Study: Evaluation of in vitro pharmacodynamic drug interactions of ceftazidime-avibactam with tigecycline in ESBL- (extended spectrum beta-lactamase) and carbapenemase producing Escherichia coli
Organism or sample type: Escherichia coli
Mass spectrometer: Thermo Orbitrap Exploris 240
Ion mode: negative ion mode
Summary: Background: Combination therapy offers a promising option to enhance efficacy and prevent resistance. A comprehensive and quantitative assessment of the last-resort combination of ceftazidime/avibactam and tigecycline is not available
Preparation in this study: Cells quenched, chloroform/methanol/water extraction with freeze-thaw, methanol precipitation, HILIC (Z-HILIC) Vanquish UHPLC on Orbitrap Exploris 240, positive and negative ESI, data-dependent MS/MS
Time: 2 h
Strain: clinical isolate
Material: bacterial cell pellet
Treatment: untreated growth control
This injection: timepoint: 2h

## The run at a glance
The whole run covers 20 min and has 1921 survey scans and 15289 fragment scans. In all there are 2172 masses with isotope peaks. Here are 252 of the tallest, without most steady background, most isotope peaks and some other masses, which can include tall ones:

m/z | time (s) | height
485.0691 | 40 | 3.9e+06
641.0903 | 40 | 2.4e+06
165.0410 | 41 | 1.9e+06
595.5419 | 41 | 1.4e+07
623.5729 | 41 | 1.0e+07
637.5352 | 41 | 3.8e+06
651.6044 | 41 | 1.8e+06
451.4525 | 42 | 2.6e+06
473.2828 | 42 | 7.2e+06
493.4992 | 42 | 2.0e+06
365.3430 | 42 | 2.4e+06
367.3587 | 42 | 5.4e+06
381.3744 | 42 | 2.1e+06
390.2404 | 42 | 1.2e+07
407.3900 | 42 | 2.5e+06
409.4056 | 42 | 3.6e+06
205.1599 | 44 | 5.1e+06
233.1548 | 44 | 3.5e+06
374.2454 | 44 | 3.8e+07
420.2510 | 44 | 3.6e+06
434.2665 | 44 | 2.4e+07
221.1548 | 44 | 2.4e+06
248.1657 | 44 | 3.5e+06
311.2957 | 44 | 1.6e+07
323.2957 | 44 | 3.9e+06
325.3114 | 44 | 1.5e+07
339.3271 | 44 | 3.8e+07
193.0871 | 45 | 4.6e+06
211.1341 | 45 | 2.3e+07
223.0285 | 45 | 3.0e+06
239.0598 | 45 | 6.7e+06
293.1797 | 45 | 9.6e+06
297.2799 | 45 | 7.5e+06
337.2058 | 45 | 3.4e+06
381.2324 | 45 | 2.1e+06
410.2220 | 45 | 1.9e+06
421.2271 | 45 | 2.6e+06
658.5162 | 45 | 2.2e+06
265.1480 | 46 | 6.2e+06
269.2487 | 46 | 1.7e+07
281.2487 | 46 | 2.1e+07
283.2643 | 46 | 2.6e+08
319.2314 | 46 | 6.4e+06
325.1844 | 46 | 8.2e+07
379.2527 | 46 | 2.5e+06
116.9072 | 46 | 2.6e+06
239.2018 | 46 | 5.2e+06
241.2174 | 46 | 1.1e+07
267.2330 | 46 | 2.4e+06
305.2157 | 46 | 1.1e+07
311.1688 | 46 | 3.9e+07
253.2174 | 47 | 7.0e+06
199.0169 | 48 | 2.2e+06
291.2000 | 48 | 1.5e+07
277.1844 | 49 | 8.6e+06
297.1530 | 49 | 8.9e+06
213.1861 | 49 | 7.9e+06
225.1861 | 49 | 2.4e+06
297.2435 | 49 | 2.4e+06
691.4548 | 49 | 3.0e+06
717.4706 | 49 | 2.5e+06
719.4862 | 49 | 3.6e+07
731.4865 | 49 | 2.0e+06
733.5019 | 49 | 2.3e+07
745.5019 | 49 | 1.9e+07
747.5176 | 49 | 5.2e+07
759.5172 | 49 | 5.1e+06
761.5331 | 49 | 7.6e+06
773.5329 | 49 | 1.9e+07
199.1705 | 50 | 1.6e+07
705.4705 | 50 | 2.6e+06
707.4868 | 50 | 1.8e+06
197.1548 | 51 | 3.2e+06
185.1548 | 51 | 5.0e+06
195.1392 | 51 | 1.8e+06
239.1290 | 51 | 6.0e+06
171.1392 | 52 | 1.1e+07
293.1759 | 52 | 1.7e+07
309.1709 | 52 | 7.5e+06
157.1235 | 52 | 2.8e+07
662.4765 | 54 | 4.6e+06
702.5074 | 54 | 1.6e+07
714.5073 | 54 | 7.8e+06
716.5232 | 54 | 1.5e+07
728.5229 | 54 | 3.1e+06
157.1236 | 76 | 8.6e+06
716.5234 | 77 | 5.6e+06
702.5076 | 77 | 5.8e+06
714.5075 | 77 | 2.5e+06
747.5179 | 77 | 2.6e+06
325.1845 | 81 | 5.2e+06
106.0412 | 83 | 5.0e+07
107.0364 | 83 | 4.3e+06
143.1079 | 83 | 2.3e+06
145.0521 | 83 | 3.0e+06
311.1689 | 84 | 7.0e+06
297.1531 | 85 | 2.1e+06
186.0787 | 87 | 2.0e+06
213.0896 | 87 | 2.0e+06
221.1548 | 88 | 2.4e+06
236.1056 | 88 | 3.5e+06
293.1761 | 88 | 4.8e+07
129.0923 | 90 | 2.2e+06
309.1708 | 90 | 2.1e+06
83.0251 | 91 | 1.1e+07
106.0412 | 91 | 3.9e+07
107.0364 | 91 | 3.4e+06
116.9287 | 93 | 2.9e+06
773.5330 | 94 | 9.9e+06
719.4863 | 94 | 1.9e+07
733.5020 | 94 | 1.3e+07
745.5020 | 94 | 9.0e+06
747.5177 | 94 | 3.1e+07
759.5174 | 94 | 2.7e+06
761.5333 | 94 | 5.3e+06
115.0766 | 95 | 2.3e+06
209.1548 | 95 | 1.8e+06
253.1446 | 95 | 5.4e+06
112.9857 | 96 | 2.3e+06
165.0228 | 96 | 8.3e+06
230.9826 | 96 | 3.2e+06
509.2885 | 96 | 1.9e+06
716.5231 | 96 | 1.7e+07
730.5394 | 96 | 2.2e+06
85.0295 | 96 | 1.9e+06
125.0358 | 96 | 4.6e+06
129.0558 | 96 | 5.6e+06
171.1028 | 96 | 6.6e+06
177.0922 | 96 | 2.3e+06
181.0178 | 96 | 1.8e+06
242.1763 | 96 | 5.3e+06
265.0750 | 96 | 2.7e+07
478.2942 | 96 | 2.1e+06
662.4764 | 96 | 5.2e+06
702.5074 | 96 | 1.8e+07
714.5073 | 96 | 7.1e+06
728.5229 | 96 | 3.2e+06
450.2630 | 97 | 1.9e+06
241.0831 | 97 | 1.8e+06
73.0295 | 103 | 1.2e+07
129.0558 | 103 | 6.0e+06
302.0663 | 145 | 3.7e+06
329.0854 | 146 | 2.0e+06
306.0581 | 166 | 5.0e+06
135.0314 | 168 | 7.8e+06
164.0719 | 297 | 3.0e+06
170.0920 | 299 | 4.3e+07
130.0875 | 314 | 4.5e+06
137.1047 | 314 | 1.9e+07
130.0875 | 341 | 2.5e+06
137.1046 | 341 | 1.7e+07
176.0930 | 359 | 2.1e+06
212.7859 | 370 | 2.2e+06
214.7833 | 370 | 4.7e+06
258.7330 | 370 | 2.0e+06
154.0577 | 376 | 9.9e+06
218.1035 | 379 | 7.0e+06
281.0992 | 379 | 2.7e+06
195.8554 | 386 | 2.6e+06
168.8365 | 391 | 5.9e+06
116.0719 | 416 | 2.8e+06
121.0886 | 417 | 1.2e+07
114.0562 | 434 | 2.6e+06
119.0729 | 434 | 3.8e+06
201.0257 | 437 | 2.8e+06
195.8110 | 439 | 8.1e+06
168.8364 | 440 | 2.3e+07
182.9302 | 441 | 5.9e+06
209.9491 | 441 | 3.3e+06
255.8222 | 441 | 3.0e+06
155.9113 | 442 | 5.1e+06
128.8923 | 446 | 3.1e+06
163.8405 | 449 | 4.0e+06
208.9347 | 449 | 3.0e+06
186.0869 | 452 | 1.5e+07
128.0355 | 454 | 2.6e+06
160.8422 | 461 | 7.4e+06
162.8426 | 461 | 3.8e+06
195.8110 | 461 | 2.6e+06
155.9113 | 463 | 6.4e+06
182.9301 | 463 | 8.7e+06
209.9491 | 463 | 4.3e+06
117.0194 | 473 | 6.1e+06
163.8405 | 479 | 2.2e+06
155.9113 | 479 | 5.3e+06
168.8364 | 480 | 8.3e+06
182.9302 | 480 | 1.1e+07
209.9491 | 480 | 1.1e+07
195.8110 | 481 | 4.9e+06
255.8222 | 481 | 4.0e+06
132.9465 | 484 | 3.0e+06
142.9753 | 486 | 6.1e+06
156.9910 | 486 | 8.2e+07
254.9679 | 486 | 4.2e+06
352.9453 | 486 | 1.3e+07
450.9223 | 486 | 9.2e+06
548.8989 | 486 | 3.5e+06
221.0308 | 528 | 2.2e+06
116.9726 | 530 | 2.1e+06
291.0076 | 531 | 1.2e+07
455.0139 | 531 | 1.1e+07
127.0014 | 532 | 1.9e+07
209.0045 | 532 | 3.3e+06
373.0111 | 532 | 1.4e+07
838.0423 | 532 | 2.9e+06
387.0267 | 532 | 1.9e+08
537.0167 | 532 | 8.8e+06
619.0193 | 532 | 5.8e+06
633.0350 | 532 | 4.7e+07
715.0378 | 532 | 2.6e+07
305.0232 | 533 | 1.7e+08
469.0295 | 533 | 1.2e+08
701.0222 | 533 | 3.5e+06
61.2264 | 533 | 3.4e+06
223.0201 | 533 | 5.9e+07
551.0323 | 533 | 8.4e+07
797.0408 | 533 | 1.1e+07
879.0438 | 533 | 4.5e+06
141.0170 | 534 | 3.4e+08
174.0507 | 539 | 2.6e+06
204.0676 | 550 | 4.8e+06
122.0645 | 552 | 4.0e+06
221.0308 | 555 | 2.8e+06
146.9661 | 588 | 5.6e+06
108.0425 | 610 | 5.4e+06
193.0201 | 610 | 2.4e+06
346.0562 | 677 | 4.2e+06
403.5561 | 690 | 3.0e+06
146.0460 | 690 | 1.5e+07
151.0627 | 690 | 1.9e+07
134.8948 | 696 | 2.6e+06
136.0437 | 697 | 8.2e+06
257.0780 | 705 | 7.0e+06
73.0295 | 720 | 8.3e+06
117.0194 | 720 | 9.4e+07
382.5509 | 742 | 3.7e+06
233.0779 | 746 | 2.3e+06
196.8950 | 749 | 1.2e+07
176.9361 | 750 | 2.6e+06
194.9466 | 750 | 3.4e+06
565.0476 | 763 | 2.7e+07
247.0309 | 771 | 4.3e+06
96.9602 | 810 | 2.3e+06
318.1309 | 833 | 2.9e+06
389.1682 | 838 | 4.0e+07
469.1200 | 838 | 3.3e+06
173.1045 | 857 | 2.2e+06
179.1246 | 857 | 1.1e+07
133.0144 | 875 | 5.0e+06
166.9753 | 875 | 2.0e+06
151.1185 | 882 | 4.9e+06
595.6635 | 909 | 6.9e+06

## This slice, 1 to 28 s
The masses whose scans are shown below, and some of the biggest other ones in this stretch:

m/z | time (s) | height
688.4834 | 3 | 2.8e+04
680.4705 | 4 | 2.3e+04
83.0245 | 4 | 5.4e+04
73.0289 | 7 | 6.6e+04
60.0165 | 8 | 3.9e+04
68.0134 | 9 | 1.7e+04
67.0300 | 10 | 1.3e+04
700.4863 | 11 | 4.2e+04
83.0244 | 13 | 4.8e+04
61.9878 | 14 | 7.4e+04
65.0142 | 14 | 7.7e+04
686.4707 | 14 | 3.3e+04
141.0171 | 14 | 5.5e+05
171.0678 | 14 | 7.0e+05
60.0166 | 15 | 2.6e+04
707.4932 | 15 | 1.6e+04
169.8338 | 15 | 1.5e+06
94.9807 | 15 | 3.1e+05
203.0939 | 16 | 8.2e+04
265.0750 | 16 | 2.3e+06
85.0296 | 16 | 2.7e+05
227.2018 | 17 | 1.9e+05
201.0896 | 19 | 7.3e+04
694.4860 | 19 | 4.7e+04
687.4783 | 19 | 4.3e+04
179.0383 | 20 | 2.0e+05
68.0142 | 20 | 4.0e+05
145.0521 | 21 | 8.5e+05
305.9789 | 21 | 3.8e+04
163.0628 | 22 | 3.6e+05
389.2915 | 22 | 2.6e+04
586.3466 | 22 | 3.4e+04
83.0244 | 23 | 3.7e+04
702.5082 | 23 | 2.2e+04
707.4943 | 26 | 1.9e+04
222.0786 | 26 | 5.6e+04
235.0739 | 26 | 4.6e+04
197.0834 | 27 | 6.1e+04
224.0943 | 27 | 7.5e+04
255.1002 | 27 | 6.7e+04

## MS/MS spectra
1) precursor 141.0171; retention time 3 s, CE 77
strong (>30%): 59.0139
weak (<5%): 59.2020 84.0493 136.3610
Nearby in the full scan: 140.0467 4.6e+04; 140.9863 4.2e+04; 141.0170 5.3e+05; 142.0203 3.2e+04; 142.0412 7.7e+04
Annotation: Ion formula probably C4H6NaO4-. Another ion of the same compound would help confirm this. (p = 0.89).
Peak formulas, by exact mass:
- 59.0139: C2H3O2- loss of C2H3NaO2

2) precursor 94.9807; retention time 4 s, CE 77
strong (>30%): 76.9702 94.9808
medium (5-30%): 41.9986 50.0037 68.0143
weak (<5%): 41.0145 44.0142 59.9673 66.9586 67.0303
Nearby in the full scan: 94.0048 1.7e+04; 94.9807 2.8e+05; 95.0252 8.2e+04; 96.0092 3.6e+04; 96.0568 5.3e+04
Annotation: Likely inorganic or metal-containing ion. (p = 0.80)

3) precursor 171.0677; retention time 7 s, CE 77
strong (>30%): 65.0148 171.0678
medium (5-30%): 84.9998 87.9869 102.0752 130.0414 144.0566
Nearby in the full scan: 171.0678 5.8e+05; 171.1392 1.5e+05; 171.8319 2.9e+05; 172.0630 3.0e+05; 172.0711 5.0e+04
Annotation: Likely formula C9H8N4 ([M-H]-, ion C9H7N4-). (p = 0.90).
Peak formulas, by exact mass:
- 171.0678: C9H7N4- (precursor)
- 144.0566: C8H6N3- loss of HCN
- 130.0414: C7H4N3- loss of C2H3N
- 65.0148: C3HN2-
Chance of each structure for C9H8N4 [M-H]-:
- 2,2-dimethylpropane-1,1,3,3-tetracarbonitrile, CC(C)(C(C#N)C#N)C(C#N)C#N, p=0.07
- 2-ethylpropane-1,1,3,3-tetracarbonitrile, CCC(C(C#N)C#N)C(C#N)C#N, p=0.07
- none of these, p=0.86

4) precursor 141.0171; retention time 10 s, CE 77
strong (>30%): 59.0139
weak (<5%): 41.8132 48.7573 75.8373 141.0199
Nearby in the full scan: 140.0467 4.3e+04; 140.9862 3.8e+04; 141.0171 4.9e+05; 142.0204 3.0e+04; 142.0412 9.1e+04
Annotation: Ion formula probably C4H6NaO4-. Another ion of the same compound would help confirm this. (p = 0.86).
Peak formulas, by exact mass:
- 59.0139: C2H3O2- loss of C2H3NaO2

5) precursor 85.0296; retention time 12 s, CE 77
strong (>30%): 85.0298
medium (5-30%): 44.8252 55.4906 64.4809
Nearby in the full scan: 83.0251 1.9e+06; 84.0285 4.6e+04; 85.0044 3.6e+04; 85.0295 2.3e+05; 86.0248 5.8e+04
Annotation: Ion formula probably C4H5O2-. A better scan would help confirm this.

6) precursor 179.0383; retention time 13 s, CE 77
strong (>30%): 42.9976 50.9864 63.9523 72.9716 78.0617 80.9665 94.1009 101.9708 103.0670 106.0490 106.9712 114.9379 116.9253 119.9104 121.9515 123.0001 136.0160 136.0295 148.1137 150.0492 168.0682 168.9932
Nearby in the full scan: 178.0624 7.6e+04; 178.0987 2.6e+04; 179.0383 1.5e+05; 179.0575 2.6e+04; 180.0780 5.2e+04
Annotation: Ion formula probably C6H11O4S-. A better scan would help confirm this. Much of the strong signal is not assigned to this ion.

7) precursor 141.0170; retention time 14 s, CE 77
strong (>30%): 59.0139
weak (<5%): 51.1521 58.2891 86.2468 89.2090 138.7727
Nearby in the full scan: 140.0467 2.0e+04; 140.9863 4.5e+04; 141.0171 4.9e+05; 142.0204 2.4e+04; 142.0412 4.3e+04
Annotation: Probably not a sample metabolite as such: salt cluster ion, C4H6O4Na-. A better scan would help confirm this. (p = 0.95)

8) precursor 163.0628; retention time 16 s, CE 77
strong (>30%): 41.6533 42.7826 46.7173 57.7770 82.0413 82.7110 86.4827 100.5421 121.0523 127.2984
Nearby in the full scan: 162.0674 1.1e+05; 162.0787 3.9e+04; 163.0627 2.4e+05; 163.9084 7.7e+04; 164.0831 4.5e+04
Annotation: Ion formula probably C7H7N4O-. Much of the strong signal is not assigned to this ion.

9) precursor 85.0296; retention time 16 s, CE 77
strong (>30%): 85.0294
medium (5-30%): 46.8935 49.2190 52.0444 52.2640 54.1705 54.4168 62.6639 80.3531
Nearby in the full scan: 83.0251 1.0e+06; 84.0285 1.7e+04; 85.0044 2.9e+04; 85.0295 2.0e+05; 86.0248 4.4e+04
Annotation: The ion is C4H5O2-. A better scan would help confirm this. Much of the strong signal is not assigned to this ion.

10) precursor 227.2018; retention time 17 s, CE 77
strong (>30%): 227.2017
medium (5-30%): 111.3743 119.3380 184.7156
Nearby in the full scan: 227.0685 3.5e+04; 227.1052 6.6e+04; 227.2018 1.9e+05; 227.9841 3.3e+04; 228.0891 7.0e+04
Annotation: Ion formula probably C14H27O2-. A better scan would help confirm this.

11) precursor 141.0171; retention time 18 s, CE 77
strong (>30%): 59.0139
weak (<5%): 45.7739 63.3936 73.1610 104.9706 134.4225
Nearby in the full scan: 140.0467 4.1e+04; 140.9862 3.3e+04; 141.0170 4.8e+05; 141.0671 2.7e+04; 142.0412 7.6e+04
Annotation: Probably not a sample metabolite as such: salt cluster ion, C4H6O4Na-. A better scan would help confirm this. (p = 0.95)

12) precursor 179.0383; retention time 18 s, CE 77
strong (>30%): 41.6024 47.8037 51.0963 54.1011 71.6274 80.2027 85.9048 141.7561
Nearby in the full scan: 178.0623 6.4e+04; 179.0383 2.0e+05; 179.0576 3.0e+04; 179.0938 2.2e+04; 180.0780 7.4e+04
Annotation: Ion formula probably C6H11O4S-. A better scan would help confirm this. Much of the strong signal is not assigned to this ion.

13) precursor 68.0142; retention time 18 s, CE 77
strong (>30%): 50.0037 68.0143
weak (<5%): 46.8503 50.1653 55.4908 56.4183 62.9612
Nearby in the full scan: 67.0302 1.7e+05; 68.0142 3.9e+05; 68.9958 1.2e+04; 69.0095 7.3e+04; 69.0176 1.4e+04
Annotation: Likely formula C3H3NO ([M-H]-, ion C3H2NO-). (p = 0.90).
Peak formulas, by exact mass:
- 68.0143: C3H2NO- (precursor)
- 50.0037: C3N- loss of H2O

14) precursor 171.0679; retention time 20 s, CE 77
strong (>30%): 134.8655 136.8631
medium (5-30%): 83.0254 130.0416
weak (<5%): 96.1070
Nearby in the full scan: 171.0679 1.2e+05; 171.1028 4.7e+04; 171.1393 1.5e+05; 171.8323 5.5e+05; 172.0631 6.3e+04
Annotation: The ion is C9H7N4-. A better scan would help confirm this. Much of the strong signal is not assigned to this ion. The spectrum may be mixed.

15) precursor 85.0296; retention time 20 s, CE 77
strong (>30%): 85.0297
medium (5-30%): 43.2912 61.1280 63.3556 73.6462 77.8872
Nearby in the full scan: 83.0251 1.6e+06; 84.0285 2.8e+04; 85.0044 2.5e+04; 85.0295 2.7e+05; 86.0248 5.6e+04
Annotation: The ion is C4H5O2-. A better scan would help confirm this.

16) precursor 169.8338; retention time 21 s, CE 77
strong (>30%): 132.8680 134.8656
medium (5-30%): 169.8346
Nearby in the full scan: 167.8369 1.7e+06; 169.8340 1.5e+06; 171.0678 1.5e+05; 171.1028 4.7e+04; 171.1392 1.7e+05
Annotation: Likely inorganic or metal-containing ion. (p = 0.65)

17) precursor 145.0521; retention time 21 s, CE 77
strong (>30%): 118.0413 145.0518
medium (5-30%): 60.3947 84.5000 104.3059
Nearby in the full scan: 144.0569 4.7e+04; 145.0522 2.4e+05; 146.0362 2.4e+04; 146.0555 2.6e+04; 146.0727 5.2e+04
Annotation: Likely formula C7H6N4 ([M-H]-, ion C7H5N4-). A better scan would help confirm this. (p = 0.92).
Peak formulas, by exact mass:
- 145.0518: C7H5N4- (precursor)
- 118.0413: C6H4N3- loss of HCN

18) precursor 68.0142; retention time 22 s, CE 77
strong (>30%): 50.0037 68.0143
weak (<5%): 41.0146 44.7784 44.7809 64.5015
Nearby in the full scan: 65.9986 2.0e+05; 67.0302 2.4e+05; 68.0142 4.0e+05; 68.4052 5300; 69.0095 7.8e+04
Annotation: Likely formula C3H3NO ([M-H]-, ion C3H2NO-). (p = 0.97).
Peak formulas, by exact mass:
- 68.0143: C3H2NO- (precursor)
- 50.0037: C3N- loss of H2O

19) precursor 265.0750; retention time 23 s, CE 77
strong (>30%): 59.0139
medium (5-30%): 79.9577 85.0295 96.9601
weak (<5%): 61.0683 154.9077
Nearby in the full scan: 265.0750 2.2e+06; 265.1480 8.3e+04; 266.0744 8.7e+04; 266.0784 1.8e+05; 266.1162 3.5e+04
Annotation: Likely formula C10H18O6S ([M-H]-, ion C10H17O6S-). A better scan would help confirm this. (p = 0.79).
Peak formulas, by exact mass:
- 96.9601: HO4S-
- 85.0295: C4H5O2-
- 59.0139: C2H3O2-

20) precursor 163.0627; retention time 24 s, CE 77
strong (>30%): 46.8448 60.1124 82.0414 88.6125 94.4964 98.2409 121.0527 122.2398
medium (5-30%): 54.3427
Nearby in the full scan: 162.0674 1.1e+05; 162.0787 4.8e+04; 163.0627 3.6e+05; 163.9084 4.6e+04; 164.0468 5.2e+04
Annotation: Ion formula probably C7H7N4O-. Much of the strong signal is not assigned to this ion.

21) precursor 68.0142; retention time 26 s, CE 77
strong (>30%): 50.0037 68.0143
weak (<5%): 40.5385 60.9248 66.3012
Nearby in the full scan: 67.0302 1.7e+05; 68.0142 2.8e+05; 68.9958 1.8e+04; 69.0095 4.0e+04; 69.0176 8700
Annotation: Likely formula C3H3NO ([M-H]-, ion C3H2NO-). (p = 0.92).
Peak formulas, by exact mass:
- 68.0143: C3H2NO- (precursor)
- 50.0037: C3N- loss of H2O

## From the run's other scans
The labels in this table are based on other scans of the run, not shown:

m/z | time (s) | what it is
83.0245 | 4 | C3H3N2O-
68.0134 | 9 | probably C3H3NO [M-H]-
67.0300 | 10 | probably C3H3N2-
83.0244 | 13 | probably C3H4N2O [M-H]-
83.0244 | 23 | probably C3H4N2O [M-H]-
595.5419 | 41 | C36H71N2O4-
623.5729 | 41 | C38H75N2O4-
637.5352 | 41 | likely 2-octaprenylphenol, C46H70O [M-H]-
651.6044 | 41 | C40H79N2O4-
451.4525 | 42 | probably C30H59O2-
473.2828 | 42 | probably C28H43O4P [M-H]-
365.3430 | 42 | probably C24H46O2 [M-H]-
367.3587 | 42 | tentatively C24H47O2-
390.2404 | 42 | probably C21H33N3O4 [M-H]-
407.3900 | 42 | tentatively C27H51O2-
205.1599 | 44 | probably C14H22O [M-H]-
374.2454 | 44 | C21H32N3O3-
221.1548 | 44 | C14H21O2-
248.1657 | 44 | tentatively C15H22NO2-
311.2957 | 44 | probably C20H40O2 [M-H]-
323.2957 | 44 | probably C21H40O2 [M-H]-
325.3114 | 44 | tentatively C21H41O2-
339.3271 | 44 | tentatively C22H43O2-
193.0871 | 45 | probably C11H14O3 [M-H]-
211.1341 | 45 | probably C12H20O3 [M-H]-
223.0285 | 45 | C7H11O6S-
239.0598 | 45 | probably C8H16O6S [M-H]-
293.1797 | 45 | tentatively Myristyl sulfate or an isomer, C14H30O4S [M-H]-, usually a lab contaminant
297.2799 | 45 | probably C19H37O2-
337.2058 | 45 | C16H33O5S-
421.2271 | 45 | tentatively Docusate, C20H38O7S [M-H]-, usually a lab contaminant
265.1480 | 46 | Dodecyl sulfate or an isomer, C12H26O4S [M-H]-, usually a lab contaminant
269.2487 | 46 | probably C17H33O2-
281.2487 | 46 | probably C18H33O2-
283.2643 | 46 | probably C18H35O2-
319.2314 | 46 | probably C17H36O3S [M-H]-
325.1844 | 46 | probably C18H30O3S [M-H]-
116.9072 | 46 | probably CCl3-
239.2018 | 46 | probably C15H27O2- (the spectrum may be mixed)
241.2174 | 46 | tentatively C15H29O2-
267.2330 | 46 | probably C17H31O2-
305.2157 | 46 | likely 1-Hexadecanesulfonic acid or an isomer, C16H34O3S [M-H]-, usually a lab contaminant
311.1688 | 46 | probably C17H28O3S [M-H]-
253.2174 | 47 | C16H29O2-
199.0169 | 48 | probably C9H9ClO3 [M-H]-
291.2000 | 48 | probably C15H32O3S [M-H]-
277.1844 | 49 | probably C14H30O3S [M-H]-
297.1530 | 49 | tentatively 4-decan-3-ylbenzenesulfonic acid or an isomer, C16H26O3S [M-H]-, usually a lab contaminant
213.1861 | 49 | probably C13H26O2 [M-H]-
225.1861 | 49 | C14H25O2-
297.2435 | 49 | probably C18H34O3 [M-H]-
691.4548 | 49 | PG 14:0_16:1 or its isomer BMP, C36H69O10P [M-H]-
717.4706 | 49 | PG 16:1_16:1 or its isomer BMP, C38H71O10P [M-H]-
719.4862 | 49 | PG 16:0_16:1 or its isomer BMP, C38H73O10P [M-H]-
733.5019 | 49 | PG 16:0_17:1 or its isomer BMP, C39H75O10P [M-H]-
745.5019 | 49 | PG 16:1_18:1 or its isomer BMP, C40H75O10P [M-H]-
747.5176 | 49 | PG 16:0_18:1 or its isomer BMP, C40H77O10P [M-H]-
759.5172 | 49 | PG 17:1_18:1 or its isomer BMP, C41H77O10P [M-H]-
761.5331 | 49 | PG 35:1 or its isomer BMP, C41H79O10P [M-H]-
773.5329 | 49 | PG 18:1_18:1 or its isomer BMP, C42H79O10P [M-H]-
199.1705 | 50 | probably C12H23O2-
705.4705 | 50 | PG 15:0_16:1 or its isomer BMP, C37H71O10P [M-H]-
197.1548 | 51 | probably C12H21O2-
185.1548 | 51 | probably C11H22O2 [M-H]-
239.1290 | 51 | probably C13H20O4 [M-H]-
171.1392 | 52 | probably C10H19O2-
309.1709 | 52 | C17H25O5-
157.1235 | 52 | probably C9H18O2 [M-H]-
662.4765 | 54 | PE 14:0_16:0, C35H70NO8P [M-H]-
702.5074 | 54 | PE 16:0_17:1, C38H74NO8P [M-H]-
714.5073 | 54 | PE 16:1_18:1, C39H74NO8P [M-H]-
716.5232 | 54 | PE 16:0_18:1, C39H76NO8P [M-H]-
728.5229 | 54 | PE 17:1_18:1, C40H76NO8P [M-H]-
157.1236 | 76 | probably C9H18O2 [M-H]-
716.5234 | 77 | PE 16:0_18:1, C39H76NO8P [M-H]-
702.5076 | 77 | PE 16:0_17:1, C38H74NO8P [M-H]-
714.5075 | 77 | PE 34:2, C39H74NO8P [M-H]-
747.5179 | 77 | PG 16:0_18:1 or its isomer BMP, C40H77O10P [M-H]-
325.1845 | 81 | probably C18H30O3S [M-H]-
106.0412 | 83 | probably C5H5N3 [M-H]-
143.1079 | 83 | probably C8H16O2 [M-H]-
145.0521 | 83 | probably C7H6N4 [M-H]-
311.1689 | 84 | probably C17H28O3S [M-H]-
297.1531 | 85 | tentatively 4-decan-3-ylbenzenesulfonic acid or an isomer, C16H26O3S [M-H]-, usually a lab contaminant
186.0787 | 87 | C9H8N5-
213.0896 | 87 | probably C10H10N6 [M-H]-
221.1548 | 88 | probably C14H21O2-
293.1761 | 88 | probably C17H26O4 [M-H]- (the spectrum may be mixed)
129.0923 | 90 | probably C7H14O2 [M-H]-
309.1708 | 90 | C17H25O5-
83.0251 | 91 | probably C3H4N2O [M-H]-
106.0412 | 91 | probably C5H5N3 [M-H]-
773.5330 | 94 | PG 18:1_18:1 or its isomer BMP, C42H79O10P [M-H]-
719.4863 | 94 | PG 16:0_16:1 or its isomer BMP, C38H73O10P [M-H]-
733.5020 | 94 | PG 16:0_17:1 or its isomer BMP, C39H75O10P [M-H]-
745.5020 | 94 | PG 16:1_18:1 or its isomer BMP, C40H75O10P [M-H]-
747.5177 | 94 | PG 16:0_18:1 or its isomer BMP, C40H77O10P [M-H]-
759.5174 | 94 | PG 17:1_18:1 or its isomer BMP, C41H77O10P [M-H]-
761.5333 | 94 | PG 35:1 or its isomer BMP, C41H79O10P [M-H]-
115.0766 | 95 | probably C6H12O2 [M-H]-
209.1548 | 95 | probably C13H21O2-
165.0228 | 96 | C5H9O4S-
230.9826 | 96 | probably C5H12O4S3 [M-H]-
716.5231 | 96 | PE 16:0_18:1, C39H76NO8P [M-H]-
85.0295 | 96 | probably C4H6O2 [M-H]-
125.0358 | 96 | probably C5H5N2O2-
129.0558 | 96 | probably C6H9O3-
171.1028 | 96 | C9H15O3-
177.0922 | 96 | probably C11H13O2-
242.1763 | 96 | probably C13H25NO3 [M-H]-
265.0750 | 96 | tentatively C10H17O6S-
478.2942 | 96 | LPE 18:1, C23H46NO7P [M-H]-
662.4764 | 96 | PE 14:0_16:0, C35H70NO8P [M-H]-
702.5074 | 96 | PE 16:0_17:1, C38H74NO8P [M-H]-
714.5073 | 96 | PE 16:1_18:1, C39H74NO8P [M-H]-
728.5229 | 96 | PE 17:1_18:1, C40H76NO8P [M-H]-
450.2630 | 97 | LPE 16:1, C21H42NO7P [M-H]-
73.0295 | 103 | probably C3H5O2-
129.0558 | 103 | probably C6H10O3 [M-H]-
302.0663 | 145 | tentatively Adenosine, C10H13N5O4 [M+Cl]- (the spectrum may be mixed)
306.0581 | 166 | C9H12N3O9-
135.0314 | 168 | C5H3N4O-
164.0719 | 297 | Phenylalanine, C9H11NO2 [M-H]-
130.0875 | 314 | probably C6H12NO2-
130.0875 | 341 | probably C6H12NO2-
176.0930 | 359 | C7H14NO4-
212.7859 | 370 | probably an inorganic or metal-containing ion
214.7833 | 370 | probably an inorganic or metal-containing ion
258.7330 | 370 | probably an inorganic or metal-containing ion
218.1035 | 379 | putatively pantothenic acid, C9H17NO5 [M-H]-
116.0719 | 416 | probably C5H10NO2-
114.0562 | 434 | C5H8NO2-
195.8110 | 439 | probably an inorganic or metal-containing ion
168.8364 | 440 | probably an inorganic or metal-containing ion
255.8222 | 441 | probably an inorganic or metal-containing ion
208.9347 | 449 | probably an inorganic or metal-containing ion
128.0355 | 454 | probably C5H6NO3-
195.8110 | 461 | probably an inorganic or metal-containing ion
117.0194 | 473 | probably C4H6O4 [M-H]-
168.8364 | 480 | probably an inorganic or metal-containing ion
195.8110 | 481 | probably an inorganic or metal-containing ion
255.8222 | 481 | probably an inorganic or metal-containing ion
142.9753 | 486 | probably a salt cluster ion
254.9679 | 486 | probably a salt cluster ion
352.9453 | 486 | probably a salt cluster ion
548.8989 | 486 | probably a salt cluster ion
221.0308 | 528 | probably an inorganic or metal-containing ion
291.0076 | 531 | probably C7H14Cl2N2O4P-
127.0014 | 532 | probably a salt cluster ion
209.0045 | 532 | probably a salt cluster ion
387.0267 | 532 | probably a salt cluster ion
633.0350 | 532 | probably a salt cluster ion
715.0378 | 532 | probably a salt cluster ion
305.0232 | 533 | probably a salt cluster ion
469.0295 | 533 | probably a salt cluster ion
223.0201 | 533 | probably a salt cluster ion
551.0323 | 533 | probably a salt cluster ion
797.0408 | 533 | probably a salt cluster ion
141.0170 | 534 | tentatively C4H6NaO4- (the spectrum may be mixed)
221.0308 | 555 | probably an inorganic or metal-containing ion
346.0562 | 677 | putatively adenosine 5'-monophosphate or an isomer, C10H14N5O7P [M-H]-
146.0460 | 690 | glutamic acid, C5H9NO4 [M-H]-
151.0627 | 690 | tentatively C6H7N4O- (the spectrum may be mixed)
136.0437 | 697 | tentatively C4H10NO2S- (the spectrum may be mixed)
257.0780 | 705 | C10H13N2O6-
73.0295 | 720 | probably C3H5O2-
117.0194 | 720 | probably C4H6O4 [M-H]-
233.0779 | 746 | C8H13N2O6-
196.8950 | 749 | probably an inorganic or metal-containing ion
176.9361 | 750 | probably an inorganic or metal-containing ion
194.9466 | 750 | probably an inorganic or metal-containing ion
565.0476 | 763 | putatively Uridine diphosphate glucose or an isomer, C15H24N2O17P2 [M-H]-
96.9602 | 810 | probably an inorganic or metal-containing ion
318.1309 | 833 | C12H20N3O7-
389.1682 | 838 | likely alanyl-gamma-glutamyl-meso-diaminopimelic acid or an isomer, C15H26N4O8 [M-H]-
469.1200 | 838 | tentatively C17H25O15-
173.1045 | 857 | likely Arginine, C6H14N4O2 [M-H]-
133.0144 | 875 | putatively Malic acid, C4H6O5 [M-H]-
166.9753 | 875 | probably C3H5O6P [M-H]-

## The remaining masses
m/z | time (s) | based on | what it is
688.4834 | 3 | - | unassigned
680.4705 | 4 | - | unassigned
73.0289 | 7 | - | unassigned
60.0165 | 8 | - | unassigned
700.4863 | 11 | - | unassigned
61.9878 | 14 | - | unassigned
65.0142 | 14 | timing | probably [M-H-H2O]- of the molecule that gives 83.0244 (C3H4N2O)
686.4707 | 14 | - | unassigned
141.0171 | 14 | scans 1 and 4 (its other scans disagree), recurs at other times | tentatively C4H6NaO4- (perhaps background, or a peak's tail)
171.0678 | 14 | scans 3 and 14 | probably C9H8N4 [M-H]-
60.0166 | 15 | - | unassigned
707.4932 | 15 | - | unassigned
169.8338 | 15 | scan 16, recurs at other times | probably an inorganic or metal-containing ion (perhaps background, or a peak's tail)
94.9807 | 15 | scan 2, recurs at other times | probably an inorganic or metal-containing ion (perhaps background, or a peak's tail)
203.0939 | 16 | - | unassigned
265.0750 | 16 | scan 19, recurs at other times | probably C10H18O6S [M-H]- (perhaps background, or a peak's tail)
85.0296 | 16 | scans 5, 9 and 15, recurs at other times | tentatively C4H5O2- (perhaps background, or a peak's tail)
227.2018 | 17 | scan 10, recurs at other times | tentatively C14H27O2- (perhaps background, or a peak's tail)
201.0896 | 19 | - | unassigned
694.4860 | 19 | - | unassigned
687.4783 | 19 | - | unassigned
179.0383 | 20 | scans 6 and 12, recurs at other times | tentatively C6H11O4S- (the spectrum may be mixed) (perhaps background, or a peak's tail)
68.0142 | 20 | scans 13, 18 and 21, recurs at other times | probably C3H3NO [M-H]- (perhaps background, or a peak's tail)
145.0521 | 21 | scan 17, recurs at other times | probably C7H6N4 [M-H]- (perhaps background, or a peak's tail)
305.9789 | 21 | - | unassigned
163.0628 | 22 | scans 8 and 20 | tentatively C7H7N4O- (the spectrum may be mixed)
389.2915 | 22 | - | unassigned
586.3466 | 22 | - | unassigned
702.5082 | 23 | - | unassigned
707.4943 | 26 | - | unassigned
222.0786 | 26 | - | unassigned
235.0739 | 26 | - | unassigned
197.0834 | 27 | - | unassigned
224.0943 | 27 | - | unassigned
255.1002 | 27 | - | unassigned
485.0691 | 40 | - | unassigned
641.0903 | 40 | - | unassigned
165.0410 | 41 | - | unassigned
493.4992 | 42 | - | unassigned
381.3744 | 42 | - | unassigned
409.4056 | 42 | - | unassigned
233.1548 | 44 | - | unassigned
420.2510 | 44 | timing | probably [M+HCOO]- of the molecule that gives 374.2454 (C21H33N3O3)
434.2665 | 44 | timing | probably [M+CH3COO]- of the molecule that gives 374.2454 (C21H33N3O3)
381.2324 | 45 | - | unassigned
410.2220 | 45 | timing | probably [M+Cl]- of the molecule that gives 374.2454 (C21H33N3O3)
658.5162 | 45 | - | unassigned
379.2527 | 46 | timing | probably [M+CH3COO]- of the molecule that gives 319.2314 (C17H36O3S)
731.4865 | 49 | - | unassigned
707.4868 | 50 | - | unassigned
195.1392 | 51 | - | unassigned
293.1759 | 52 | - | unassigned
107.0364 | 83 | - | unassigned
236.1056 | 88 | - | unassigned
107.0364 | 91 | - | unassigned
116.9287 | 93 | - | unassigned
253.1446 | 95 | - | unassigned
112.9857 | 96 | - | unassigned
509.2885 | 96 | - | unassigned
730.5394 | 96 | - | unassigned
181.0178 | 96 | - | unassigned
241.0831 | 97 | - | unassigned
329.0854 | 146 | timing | probably [M+NO3]- of the molecule that gives 302.0663 (tentatively Adenosine)
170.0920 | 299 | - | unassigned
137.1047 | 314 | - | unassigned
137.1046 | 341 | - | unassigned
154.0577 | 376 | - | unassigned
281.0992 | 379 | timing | probably [M+NO3]- of the molecule that gives 218.1035 (putatively pantothenic acid)
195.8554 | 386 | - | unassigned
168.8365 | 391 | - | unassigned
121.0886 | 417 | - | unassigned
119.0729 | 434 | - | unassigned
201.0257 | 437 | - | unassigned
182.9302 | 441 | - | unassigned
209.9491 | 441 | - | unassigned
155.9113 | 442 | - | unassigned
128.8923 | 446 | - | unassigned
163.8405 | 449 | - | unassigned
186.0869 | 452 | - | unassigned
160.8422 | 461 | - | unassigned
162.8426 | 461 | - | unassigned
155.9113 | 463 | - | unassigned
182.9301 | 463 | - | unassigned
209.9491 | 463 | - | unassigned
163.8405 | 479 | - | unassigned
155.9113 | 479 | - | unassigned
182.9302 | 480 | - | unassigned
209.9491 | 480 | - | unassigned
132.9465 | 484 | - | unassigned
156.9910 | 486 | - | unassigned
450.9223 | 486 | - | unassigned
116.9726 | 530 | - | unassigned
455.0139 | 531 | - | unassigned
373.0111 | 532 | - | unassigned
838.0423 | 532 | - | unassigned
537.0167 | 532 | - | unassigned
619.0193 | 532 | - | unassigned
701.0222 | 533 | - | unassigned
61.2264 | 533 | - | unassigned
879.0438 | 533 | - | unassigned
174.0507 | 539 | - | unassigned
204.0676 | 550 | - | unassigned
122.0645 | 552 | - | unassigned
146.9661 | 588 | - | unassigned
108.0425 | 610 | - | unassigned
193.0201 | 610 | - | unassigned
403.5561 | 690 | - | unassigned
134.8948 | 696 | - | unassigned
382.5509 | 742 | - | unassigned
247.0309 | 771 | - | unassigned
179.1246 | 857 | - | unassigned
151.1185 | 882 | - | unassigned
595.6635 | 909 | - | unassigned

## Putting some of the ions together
- At 13 s, 2 masses probably come from one molecule, C3H4N2O: 83.0244 [M-H]- and 65.0142 [M-H-H2O]-.
- At 44 s, 4 masses probably come from one molecule, C21H33N3O3: 374.2454 [M-H]-, 420.2510 [M+HCOO]-, 434.2665 [M+CH3COO]- and 410.2220 [M+Cl]-.
- At 46 s, 2 masses probably come from one molecule, C17H36O3S: 319.2314 [M-H]- and 379.2527 [M+CH3COO]-.
- At 145 s, 2 masses probably come from one molecule, tentatively Adenosine (C10H13N5O4): 302.0663 [M+Cl]- and 329.0854 [M+NO3]-.
- At 379 s, 2 masses probably come from one molecule, putatively pantothenic acid (C9H17NO5): 218.1035 [M-H]- and 281.0992 [M+NO3]-.